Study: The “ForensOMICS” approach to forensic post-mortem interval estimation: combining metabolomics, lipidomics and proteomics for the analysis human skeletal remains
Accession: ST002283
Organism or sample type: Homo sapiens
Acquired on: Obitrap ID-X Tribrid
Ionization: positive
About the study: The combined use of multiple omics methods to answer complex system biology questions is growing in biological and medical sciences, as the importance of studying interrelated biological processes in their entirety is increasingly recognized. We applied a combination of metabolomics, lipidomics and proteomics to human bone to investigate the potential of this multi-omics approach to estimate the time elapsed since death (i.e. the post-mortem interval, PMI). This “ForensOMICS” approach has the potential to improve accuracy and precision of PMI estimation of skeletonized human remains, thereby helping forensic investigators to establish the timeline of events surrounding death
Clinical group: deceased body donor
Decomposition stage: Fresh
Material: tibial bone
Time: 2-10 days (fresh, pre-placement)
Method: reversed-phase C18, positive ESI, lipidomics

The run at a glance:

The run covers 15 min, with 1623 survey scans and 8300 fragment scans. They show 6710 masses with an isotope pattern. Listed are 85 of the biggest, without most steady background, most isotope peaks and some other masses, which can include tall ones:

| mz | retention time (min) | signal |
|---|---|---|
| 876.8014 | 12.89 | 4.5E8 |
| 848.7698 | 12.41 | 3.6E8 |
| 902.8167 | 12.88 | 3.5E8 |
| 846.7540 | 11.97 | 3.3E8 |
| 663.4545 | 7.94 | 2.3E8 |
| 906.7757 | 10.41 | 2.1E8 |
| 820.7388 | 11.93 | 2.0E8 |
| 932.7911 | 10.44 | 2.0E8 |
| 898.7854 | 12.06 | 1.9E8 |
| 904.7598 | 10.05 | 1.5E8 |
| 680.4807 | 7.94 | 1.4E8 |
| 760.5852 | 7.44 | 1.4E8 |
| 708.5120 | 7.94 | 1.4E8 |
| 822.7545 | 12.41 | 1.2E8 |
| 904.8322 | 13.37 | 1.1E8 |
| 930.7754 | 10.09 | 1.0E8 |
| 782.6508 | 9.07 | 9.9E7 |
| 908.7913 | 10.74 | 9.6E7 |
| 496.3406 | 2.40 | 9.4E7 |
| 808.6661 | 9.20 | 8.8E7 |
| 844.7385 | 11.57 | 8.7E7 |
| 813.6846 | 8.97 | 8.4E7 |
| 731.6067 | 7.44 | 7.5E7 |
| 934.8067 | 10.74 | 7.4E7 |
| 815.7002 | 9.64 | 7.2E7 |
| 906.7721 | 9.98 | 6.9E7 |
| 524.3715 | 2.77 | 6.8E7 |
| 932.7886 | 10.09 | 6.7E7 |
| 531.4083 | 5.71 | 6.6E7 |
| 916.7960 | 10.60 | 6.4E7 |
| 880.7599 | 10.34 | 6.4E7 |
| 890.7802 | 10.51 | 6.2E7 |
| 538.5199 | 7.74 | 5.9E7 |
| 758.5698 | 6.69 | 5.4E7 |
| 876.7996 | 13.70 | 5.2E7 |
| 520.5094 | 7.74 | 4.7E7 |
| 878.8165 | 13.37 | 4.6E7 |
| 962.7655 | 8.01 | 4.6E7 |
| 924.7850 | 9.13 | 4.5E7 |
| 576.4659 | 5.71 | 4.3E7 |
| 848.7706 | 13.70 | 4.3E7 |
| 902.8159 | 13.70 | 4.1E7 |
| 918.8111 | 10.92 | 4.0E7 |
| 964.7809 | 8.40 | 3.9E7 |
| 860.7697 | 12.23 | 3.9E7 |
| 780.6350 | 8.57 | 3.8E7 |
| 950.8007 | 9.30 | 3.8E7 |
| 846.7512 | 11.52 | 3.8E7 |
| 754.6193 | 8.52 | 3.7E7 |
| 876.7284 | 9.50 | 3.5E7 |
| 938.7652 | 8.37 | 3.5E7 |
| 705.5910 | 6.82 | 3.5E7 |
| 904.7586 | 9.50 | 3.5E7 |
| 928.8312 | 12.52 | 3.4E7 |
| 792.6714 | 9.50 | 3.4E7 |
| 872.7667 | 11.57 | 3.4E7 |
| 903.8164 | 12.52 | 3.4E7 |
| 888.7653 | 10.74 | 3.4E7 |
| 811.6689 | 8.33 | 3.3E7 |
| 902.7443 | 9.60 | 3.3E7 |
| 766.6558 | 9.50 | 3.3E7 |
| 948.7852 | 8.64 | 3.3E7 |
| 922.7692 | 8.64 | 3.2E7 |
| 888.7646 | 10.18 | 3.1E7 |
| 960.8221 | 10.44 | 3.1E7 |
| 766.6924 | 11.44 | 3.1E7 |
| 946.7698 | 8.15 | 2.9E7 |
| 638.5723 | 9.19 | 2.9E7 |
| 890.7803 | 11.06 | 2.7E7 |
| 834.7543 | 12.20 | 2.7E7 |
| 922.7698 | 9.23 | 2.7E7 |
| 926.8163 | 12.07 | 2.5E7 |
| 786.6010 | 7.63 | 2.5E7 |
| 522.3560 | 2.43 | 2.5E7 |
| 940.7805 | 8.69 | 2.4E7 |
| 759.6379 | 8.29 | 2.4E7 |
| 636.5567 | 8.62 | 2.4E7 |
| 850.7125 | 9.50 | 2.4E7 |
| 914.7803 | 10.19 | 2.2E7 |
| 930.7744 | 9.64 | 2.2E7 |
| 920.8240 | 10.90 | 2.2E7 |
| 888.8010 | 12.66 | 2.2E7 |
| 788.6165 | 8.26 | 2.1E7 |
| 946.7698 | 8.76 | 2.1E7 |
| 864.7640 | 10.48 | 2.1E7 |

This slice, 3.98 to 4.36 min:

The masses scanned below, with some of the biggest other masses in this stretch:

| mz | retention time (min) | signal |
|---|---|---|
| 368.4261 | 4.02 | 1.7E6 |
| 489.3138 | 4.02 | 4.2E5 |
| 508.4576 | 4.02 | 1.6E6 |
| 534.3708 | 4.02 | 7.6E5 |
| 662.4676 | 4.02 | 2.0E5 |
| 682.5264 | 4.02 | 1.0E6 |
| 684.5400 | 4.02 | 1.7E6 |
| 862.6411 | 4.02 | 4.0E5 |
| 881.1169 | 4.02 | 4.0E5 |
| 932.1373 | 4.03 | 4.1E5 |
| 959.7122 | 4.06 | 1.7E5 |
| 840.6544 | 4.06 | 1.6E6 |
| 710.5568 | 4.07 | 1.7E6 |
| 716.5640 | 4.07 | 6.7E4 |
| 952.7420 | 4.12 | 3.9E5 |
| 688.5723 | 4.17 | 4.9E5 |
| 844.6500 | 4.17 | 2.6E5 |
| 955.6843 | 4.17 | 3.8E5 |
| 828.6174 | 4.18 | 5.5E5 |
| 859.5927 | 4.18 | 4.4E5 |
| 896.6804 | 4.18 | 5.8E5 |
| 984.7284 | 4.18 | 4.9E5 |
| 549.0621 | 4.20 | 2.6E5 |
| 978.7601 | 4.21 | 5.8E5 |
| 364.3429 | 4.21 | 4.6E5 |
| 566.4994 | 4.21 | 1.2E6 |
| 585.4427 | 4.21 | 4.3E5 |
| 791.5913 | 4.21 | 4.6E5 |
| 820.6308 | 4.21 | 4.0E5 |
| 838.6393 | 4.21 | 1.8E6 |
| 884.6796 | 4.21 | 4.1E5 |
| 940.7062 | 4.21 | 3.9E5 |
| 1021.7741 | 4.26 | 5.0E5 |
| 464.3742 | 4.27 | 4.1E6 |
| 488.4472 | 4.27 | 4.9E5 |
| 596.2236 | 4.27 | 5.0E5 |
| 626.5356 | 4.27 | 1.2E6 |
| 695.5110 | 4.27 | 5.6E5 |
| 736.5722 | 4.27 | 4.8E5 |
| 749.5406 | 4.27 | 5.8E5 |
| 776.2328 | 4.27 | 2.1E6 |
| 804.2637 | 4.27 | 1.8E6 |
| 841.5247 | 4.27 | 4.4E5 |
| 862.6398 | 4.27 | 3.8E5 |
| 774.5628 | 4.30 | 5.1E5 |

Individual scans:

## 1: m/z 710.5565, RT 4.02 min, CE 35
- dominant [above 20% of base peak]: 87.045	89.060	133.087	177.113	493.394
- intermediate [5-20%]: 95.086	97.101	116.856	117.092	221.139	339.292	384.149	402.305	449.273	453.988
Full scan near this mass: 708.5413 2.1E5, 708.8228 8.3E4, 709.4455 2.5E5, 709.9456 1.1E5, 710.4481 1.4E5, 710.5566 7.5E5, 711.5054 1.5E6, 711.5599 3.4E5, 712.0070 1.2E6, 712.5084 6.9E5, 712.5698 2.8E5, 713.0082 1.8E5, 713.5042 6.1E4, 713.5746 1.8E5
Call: Tentative composition C41H76NO8+. A better scan would help confirm this. (p = 0.70).
Peak formulas, by exact mass:
339.292 = C24H37N+•
117.092 = C6H13O2+
97.101 = C7H13+
95.086 = C7H11+
87.045 = C4H7O2+

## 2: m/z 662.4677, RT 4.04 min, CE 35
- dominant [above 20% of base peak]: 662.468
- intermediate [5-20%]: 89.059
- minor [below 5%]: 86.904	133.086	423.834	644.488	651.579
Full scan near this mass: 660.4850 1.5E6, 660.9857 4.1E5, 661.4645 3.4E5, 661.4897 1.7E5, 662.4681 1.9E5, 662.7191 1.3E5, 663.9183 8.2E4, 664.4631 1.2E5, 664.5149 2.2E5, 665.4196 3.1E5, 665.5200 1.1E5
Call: [M+NH4]+ of C31H64O13; best candidate, uncertain: CCCCCCCOCCOCCOCCOCCOCCOCCOCCOCCOCCOCCOCCOCCO. A better scan would help confirm this. (p = 0.60).
Peak formulas, by exact mass:
662.468 = precursor
89.059 = C4H9O2+
Candidates for C31H64O13 [M+NH4]+, with the chance of each:
CCCCCCCOCCOCCOCCOCCOCCOCCOCCOCCOCCOCCOCCOCCO, p=60%
none of these, p=40%

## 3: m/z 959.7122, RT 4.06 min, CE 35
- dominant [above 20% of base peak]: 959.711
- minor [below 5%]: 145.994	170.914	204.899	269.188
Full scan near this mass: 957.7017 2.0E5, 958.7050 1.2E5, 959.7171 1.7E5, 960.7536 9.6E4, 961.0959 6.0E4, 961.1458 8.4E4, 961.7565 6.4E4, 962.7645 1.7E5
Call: Tentative composition C62H96NaO6+. Another ion of the same compound would help confirm this.

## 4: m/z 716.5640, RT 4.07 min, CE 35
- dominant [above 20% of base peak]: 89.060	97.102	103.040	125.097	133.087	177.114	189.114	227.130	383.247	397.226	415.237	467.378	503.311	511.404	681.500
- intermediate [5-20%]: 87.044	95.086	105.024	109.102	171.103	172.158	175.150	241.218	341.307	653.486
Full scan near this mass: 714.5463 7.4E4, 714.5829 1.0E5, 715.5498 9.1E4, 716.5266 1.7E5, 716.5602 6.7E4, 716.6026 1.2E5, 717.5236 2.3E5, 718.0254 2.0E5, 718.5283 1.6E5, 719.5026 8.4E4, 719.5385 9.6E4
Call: By mass alone: 109.102 C8H13+, 103.040 C4H7O3+, 97.102 C7H13+, 95.086 C7H11+, 89.060 C4H9O2+, 87.044 C4H7O2+. The spectrum may be mixed.

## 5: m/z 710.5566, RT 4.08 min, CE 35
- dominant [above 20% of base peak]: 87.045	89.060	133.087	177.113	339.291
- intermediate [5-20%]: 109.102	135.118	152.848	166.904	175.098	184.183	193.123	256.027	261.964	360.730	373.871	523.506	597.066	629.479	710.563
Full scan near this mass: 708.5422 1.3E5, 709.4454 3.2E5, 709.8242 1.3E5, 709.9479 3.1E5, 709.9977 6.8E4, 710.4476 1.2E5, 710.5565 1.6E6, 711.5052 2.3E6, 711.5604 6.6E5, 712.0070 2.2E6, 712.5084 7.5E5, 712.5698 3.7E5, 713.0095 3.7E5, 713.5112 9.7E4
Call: Tentative composition C41H76NO8+.

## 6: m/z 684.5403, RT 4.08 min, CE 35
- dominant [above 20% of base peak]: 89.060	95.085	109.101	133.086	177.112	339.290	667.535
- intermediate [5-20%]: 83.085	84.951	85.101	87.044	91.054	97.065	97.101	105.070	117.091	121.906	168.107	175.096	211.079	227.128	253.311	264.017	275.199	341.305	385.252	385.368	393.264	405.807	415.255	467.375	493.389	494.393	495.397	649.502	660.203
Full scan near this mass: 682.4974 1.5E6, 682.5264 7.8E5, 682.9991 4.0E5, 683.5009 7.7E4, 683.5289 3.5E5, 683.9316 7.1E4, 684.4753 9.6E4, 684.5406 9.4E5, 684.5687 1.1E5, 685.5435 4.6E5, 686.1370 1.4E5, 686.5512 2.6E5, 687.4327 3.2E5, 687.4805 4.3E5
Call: Tentative composition C39H74NO8+. A better scan would help confirm this. (p = 0.72).
Peak formulas, by exact mass:
667.535 = C39H73NO7+•
649.502 = C39H69O7+ (H2O + NH3 lost)
494.393 = C30H54O5+•
493.389 = C30H53O5+
467.375 = C28H51O5+
385.368 = C24H49O3+
341.305 = C21H41O3+
339.290 = C21H39O3+
275.199 = C18H27O2+
227.128 = C12H19O4+
175.096 = C8H15O4+
117.091 = C6H13O2+
109.101 = C8H13+
105.070 = C8H9+
97.101 = C7H13+
97.065 = C6H9O+
95.085 = C7H11+
91.054 = C7H7+
87.044 = C4H7O2+
85.101 = C6H13+
83.085 = C6H11+

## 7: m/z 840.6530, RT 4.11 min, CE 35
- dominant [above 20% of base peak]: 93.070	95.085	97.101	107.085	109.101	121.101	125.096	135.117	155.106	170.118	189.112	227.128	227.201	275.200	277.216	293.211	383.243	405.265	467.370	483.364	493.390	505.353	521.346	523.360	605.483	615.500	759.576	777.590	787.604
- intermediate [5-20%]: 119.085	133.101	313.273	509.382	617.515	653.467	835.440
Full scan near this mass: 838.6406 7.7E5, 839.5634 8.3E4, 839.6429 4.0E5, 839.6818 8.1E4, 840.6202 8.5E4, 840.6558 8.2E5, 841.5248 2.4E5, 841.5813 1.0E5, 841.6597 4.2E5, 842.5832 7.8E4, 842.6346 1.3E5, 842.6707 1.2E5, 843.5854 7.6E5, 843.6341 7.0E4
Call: By mass alone: 170.118 C9H16NO2+, 155.106 C9H15O2+, 135.117 C10H15+, 125.096 C8H13O+, 119.085 C9H11+, 109.101 C8H13+, 107.085 C8H11+, 97.101 C7H13+, 95.085 C7H11+, 93.070 C7H9+.

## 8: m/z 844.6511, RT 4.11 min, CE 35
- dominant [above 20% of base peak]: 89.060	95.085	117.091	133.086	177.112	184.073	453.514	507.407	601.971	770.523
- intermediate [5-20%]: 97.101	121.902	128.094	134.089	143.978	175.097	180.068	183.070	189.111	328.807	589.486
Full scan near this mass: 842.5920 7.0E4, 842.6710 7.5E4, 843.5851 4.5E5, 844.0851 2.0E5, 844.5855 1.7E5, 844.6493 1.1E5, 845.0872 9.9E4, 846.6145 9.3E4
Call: By mass alone: 117.091 C6H13O2+, 97.101 C7H13+, 95.085 C7H11+, 89.060 C4H9O2+. The spectrum may be mixed.

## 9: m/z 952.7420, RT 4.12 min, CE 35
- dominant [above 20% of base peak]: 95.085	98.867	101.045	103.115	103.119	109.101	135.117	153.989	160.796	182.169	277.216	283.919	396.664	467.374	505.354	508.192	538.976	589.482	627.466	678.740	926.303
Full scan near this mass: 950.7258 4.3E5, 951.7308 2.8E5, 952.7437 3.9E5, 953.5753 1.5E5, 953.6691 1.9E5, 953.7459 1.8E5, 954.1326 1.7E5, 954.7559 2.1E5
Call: By mass alone: 135.117 C10H15+, 109.101 C8H13+, 95.085 C7H11+.

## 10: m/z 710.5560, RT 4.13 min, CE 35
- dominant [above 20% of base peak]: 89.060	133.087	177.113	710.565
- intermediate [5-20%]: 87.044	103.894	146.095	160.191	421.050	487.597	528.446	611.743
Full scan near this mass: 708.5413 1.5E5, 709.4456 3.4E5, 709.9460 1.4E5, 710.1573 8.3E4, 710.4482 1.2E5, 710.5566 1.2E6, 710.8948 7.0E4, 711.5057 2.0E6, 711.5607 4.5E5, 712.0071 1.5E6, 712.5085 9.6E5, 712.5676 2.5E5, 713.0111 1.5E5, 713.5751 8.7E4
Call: Tentative composition C41H76NO8+. A better scan would help confirm this.

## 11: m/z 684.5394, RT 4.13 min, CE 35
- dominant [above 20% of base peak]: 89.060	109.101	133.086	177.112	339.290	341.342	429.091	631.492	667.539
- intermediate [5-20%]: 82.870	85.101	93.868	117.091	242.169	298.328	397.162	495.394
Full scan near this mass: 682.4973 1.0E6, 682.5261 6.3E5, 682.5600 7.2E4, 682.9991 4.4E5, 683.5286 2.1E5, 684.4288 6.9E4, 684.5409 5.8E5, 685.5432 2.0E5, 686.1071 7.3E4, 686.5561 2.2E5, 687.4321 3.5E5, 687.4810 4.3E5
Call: Tentative composition C39H74NO8+. A better scan would help confirm this. (p = 0.72).
Peak formulas, by exact mass:
667.539 = C39H73NO7+•
631.492 = C39H67O6+ (2 H2O + NH3 lost)
495.394 = C29H53NO5+•
341.342 = C22H45O2+
339.290 = C21H39O3+
117.091 = C6H13O2+
109.101 = C8H13+
85.101 = C6H13+

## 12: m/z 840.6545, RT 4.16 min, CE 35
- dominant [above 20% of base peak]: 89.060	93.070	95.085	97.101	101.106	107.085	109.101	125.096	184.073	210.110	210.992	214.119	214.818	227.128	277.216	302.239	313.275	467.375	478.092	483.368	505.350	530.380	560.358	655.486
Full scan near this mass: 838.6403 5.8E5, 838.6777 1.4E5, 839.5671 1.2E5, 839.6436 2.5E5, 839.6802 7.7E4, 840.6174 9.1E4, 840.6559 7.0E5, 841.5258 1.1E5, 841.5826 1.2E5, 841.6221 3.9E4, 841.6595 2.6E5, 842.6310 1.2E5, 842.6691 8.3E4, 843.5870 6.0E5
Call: By mass alone: 125.096 C8H13O+, 109.101 C8H13+, 107.085 C8H11+, 97.101 C7H13+, 95.085 C7H11+, 93.070 C7H9+, 89.060 C4H9O2+.

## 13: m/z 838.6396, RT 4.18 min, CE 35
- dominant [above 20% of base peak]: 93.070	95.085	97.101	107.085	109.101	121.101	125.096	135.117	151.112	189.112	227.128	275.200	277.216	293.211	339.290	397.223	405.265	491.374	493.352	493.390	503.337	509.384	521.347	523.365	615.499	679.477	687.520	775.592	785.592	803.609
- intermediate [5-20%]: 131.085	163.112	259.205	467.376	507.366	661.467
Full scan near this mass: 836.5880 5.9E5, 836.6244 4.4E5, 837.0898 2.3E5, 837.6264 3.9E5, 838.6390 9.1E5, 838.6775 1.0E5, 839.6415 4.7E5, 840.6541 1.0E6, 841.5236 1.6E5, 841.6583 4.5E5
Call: By mass alone: 163.112 C11H15O+, 151.112 C10H15O+, 135.117 C10H15+, 131.085 C10H11+, 125.096 C8H13O+, 109.101 C8H13+, 107.085 C8H11+, 97.101 C7H13+, 95.085 C7H11+, 93.070 C7H9+.

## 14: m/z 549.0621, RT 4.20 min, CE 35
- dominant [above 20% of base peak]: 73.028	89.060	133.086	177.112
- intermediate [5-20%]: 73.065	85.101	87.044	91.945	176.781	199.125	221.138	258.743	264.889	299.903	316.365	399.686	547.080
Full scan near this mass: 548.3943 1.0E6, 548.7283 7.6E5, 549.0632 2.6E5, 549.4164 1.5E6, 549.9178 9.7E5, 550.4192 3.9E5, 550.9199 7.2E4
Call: Formula candidates: C14H23N4O15P2+ 0.58. If right, neutral C14H22N4O15P2, [M+H]+. Assuming C14H23N4O15P2+: fragments: 221.138 C10H21O5+, 177.112 C8H17O4+, 89.060 C4H9O2+, 87.044 C4H7O2+, 85.101 C6H13+, 73.065 C4H9O+, 73.028 C3H5O2+. The spectrum may be mixed.

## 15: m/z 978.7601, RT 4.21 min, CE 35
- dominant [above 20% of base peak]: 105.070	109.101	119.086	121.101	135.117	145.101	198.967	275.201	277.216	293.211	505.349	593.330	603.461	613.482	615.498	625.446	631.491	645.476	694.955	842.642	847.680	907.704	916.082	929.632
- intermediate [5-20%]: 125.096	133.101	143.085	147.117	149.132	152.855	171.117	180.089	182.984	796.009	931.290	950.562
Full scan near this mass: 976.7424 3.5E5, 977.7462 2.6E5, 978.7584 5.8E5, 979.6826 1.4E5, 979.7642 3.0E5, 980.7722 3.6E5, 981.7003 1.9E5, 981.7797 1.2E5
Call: By mass alone: 171.117 C13H15+, 149.132 C11H17+, 147.117 C11H15+, 145.101 C11H13+, 143.085 C11H11+, 135.117 C10H15+, 125.096 C8H13O+, 119.086 C9H11+, 109.101 C8H13+, 105.070 C8H9+.

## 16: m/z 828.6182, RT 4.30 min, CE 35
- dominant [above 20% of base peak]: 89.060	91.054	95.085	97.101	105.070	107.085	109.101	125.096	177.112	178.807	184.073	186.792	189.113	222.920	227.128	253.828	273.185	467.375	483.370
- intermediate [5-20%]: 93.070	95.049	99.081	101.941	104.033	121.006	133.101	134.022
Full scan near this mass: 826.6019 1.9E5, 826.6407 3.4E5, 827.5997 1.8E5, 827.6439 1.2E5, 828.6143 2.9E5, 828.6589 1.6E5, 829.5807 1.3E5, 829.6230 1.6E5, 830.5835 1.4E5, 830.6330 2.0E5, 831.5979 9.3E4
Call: By mass alone: 125.096 C8H13O+, 109.101 C8H13+, 107.085 C8H11+, 105.070 C8H9+, 99.081 C6H11O+, 97.101 C7H13+, 95.085 C7H11+, 93.070 C7H9+, 91.054 C7H7+, 89.060 C4H9O2+.

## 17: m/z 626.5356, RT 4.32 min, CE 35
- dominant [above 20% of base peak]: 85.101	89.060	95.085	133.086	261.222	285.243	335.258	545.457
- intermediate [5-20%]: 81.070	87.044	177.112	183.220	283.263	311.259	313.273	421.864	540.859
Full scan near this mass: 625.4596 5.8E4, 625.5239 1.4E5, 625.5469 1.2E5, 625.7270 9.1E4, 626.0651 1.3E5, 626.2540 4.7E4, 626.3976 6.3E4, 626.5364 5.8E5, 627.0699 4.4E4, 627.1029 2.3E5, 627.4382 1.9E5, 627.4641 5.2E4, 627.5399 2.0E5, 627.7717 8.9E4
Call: Ion C37H72NO6+, likely [M+NH4]+ of C37H68O6; structure open. (p = 0.94).
Peak formulas, by exact mass:
545.457 = C35H61O4+
335.258 = C21H35O3+
313.273 = C19H37O3+
311.259 = C19H35O3+
285.243 = C17H33O3+
283.263 = C18H35O2+
261.222 = C18H29O+
95.085 = C7H11+
87.044 = C4H7O2+
85.101 = C6H13+
81.070 = C6H9+

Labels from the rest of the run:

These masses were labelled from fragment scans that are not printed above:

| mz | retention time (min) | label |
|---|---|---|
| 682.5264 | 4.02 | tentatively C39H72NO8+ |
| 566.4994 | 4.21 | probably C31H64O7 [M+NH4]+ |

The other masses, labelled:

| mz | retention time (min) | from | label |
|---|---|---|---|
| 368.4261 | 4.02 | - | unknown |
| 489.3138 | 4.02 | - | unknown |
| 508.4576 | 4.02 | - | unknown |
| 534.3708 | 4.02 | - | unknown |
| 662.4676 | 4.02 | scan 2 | tentatively CCCCCCCOCCOCCOCCOCCOCCOCCOCCOCCOCCOCCOCCOCCO, C31H64O13 [M+NH4]+, usually a lab contaminant |
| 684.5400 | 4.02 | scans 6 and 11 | tentatively C39H74NO8+ |
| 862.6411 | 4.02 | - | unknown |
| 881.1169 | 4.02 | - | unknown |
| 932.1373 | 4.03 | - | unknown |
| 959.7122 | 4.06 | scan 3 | tentatively C62H96NaO6+ |
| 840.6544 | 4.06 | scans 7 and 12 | unknown |
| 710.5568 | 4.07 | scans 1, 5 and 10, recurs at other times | tentatively C41H76NO8+ (perhaps background, or a peak's tail) |
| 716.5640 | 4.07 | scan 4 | unknown |
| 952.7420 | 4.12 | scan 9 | unknown |
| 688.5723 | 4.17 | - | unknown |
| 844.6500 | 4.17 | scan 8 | unknown |
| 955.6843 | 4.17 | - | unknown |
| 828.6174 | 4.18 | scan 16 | unknown |
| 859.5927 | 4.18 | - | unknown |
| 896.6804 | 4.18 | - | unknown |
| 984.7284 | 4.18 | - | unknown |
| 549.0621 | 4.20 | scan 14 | unknown |
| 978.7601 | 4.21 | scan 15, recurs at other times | unknown (perhaps background, or a peak's tail) |
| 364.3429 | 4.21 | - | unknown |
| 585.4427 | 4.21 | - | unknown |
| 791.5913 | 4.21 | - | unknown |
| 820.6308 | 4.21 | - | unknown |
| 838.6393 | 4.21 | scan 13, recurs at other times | unknown (perhaps background, or a peak's tail) |
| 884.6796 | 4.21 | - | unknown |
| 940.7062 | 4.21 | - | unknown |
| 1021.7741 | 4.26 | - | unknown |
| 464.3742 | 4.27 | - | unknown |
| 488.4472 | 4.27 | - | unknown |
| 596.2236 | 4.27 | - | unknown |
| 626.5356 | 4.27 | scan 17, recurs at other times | probably C37H68O6 [M+NH4]+ (perhaps background, or a peak's tail) |
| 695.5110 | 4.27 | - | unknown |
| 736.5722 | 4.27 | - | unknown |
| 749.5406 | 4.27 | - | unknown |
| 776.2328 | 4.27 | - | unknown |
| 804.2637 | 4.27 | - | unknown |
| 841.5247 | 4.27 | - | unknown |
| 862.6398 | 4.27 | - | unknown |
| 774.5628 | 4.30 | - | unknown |